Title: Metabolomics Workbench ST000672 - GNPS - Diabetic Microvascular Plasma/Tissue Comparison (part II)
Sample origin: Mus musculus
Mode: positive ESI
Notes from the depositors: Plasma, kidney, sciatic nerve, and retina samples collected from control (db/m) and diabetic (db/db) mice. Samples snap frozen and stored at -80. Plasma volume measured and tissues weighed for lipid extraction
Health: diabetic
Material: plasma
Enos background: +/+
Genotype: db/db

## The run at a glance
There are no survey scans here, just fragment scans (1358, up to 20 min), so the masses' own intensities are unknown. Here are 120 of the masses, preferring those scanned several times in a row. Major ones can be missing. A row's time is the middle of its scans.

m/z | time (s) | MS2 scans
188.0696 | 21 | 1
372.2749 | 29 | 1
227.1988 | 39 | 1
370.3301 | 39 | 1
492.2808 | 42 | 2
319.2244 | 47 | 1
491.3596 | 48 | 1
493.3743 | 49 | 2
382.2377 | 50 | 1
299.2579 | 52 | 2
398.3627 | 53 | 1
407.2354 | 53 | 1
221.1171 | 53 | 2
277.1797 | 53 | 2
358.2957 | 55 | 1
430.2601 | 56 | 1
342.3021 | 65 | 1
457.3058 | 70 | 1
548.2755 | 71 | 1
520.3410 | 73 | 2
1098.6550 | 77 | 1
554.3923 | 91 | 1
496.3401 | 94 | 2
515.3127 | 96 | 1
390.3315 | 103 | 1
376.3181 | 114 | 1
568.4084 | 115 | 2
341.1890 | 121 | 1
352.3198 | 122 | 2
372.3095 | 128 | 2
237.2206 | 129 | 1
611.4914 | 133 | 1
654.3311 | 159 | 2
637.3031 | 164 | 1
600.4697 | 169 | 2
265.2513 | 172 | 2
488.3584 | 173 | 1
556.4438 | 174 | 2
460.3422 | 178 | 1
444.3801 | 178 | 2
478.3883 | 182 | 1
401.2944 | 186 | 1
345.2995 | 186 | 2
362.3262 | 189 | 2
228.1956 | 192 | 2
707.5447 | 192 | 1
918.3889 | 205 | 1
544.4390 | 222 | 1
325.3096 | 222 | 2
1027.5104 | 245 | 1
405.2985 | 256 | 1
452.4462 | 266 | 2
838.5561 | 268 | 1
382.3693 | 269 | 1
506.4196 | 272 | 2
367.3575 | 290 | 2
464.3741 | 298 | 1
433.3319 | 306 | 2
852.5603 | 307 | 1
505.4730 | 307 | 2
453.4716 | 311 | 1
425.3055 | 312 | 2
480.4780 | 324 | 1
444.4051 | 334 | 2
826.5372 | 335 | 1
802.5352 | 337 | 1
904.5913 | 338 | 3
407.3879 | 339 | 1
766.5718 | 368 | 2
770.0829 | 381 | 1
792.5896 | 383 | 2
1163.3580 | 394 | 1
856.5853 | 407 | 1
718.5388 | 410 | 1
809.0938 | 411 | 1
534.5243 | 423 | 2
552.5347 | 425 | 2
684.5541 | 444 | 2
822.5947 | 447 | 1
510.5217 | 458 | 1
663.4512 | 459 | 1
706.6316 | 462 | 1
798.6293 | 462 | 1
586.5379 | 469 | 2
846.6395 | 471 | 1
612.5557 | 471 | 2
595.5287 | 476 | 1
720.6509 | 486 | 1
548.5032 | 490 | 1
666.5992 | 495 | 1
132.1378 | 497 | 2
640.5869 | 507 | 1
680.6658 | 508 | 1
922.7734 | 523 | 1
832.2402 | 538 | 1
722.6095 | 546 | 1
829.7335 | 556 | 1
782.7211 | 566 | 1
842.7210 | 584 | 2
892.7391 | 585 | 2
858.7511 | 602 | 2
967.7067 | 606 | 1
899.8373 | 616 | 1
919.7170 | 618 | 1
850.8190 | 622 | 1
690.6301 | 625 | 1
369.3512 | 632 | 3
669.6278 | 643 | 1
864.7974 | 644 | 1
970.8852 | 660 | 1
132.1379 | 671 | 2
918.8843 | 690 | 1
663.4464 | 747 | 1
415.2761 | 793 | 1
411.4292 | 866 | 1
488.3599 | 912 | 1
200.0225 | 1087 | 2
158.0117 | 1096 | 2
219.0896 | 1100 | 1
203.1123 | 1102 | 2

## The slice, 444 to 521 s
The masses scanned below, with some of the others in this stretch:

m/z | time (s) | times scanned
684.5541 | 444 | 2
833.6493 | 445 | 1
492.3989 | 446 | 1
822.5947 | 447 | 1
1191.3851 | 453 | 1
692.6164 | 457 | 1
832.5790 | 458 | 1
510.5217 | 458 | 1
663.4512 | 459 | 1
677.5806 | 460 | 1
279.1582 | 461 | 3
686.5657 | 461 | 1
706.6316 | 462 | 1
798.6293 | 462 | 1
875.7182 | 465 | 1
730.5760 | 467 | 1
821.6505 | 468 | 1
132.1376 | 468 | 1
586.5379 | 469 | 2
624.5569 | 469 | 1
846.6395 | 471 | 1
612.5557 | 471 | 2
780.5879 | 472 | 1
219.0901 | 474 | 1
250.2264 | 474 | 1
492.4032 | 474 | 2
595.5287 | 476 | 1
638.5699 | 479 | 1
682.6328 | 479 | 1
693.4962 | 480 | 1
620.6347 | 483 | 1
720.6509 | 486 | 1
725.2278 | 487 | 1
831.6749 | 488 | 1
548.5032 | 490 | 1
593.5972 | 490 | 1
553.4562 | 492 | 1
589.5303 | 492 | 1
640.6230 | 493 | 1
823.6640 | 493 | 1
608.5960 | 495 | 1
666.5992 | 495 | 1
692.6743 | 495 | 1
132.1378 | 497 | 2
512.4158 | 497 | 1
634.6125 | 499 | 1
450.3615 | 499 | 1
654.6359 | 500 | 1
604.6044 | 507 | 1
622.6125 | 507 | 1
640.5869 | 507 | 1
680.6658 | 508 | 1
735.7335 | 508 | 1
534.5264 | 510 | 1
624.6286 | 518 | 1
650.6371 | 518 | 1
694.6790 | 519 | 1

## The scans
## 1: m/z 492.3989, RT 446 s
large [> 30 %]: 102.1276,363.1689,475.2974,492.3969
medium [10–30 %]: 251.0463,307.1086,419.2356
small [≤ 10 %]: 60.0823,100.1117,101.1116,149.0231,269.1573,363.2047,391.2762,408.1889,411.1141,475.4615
By mass alone: 102.1276 C6H16N+, 100.1117 C6H14N+. No confident formula. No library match.

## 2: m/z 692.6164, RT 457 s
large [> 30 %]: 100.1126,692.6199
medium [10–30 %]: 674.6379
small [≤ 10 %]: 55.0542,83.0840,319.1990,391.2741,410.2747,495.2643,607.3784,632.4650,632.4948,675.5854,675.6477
By mass alone: 100.1126 C6H14N+, 55.0542 C4H7+. No confident formula. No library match.

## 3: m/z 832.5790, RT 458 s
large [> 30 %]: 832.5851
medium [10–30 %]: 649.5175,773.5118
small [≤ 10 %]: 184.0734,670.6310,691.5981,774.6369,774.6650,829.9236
C46H84NNaO8P+; most likely C46H84NO8P as [M+Na]+. No structure assigned. Likely class: Glycerophospholipids.
Assigned peaks:
- 773.5118: C43H75NaO8P+ loss of C3H9N
- 832.5851: precursor

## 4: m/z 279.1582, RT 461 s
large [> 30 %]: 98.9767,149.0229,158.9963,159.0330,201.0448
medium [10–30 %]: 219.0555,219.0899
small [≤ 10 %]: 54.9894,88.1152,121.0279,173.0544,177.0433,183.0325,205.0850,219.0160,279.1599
Reads as calcium adduct ion (CaC10H27N2O4+).

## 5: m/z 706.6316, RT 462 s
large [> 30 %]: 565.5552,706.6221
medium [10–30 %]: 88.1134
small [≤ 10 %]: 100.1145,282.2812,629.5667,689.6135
Candidate ion formulas, none certain: C44H84NO5+, score 0.23. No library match.

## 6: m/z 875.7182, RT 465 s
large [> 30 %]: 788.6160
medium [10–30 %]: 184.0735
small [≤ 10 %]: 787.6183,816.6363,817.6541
A weak lead: PC 41:1, C49H96NO8P, [M+NH4]+.
Assigned peaks:
- 184.0735: C5H15NO4P+
- 788.6160: C44H87NO8P+ loss of C5H13N

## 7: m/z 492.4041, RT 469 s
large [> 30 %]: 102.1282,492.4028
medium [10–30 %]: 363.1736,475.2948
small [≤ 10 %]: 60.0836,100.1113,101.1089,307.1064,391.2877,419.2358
By mass alone: 102.1282 C6H16N+. Candidate ion formulas, none certain: C30H54NO4+, score 0.14. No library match.

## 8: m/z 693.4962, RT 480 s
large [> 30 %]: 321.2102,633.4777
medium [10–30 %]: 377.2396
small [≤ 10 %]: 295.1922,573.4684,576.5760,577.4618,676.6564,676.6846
Precursor loses C2H4O2 to 633.4777. Candidate ion formulas, none certain: C39H70N2O6P+, score 0.15. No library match.

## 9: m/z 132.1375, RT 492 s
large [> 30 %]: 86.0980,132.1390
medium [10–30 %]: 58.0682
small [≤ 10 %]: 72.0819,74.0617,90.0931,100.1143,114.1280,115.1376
Best ion formula, uncertain: C7H18NO+. This scan alone may not settle the call.

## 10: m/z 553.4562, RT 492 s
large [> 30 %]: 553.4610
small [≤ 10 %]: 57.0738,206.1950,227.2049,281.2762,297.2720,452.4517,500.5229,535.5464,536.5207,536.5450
Best ion formula, uncertain: C35H62NaO3+. This ion alone may not settle the call.

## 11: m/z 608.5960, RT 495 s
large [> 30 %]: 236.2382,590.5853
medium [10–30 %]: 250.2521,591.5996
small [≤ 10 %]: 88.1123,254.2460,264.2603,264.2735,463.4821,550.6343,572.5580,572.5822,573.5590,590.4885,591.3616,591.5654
Composition C39H78NO3+; not identified further. This ion alone may not settle the call.
Assigned peaks:
- 88.1123: C5H14N+
- 236.2382: C16H30N+
- 250.2521: C17H32N+
- 590.5853: C39H76NO2+ loss of H2O

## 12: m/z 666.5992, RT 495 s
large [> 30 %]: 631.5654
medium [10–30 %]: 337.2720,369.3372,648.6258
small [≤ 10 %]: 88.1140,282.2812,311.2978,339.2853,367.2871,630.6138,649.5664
[M+NH4]+ of DG 18:2_20:0, C41H76O5 (rule-based lipid annotation).
Assigned peaks:
- 369.3372: C23H45O3+
- 631.5654: C41H75O4+ loss of H2O + NH3

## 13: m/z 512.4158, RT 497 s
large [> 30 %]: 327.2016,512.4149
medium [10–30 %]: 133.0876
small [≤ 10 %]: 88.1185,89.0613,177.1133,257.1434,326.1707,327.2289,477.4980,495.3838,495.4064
Best ion formula, uncertain: C26H58NO8+. This spectrum alone may not be enough to confirm it.

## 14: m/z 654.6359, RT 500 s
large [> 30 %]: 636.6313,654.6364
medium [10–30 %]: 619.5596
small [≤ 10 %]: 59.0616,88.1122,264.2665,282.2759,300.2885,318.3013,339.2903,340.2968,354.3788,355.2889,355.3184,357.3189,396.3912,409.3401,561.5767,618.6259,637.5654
Best ion formula, uncertain: C41H84NO4+. This scan alone may not settle the call.
Assigned peaks:
- 318.3013: C18H40NO3+
- 339.2903: C21H39O3+
- 636.6313: C41H82NO3+ loss of H2O
- 654.6364: precursor

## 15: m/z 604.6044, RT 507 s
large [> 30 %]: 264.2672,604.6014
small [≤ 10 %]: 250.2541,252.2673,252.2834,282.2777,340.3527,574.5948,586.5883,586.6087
Best ion formula, uncertain: C40H78NO2+. This ion alone may not settle the call.

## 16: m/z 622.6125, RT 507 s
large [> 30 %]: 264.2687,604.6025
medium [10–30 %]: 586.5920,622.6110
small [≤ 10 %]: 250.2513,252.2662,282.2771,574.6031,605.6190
Composition C40H80NO3+; not identified further.
Assigned peaks:
- 264.2687: C18H34N+
- 586.5920: C40H76NO+ loss of 2 H2O
- 604.6025: C40H78NO2+ loss of H2O
- 622.6110: precursor

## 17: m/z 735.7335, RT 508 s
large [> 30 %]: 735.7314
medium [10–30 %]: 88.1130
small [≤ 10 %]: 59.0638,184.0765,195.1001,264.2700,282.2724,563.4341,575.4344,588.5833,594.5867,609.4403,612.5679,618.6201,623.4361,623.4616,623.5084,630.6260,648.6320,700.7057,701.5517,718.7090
Precursor loses NH3 to 718.7090. By mass alone: 88.1130 C5H14N+. No confident formula. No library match.

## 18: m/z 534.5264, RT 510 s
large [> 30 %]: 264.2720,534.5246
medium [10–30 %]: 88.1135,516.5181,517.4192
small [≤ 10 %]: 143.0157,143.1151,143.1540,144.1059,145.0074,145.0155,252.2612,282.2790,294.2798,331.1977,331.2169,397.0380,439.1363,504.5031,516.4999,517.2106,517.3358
Precursor loses H2O to 516.5181. By mass alone: 143.1540 C8H19N2+. No confident formula. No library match.

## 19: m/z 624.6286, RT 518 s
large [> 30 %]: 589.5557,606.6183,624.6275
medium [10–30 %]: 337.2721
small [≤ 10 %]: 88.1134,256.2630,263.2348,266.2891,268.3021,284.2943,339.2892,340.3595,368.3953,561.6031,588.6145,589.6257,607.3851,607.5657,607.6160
A weak lead: Cer 40:0;O2, C40H81NO3, [M+H]+. This scan alone may not settle the call.
Assigned peaks:
- 284.2943: C18H38NO+
- 339.2892: C21H39O3+
- 340.3595: C22H46NO+
- 606.6183: C40H80NO2+ loss of H2O
- 624.6275: precursor

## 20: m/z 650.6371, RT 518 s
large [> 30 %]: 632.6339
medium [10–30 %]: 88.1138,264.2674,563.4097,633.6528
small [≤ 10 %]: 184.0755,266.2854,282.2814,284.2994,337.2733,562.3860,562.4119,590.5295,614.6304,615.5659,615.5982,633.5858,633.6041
Best ion formula, uncertain: C42H82NO3+. The selected precursor is its M+2 isotope peak.

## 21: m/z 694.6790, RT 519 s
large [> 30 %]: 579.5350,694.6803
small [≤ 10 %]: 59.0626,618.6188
Likely inorganic or metal-containing ion.

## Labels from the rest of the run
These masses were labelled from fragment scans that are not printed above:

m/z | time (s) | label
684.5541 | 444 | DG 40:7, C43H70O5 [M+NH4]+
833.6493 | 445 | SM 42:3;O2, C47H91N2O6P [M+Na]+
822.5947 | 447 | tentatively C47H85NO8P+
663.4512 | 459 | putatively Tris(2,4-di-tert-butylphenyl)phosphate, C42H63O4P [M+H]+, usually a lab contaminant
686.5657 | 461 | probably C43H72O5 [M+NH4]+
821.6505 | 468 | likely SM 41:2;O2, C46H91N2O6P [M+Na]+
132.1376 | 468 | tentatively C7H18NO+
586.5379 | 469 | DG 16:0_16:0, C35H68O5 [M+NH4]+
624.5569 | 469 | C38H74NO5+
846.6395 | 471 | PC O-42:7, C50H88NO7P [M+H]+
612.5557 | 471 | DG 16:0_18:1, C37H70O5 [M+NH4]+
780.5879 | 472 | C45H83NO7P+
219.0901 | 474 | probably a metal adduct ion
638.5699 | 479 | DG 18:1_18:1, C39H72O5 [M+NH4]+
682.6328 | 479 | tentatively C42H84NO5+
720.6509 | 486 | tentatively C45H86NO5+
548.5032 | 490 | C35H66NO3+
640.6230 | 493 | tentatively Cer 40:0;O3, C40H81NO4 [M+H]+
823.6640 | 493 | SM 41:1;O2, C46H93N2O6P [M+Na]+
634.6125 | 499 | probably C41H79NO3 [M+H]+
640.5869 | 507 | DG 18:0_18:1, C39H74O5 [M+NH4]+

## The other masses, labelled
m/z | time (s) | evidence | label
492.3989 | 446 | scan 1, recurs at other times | unknown (perhaps background, or a peak's tail)
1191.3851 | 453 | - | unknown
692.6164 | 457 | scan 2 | unknown
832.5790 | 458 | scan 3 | probably C46H84NO8P [M+Na]+
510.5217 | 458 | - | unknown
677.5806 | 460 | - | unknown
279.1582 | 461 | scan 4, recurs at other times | probably a calcium adduct ion (perhaps background, or a peak's tail)
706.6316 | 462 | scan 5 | unknown
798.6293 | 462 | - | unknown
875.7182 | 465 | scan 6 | tentatively PC 41:1, C49H96NO8P [M+NH4]+
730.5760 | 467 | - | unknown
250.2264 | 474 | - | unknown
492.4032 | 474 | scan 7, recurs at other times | unknown (perhaps background, or a peak's tail)
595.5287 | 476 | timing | probably [M+H]+ of the molecule that gives 612.5557 (DG 16:0_18:1)
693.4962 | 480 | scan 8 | unknown
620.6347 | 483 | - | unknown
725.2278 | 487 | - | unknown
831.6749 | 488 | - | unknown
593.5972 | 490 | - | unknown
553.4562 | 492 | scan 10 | tentatively C35H62NaO3+
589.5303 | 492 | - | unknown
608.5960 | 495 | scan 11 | probably C39H78NO3+
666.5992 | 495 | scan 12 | DG 18:2_20:0, C41H76O5 [M+NH4]+
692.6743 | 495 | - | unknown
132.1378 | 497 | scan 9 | tentatively C7H18NO+
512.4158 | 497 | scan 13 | tentatively C26H58NO8+
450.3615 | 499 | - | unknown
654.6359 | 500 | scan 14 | tentatively C41H84NO4+
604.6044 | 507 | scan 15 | tentatively C40H78NO2+
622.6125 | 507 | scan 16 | C40H80NO3+
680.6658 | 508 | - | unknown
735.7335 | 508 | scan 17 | unknown
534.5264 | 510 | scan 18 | unknown
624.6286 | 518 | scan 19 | tentatively Cer 40:0;O2, C40H81NO3 [M+H]+
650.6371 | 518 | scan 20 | perhaps an isotope peak of C42H82NO3+
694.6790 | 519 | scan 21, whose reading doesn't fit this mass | unknown

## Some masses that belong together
- At 471 s, 2 masses probably come from one molecule, DG 16:0_18:1 (C37H70O5): 612.5557 [M+NH4]+ and 595.5287 [M+H]+.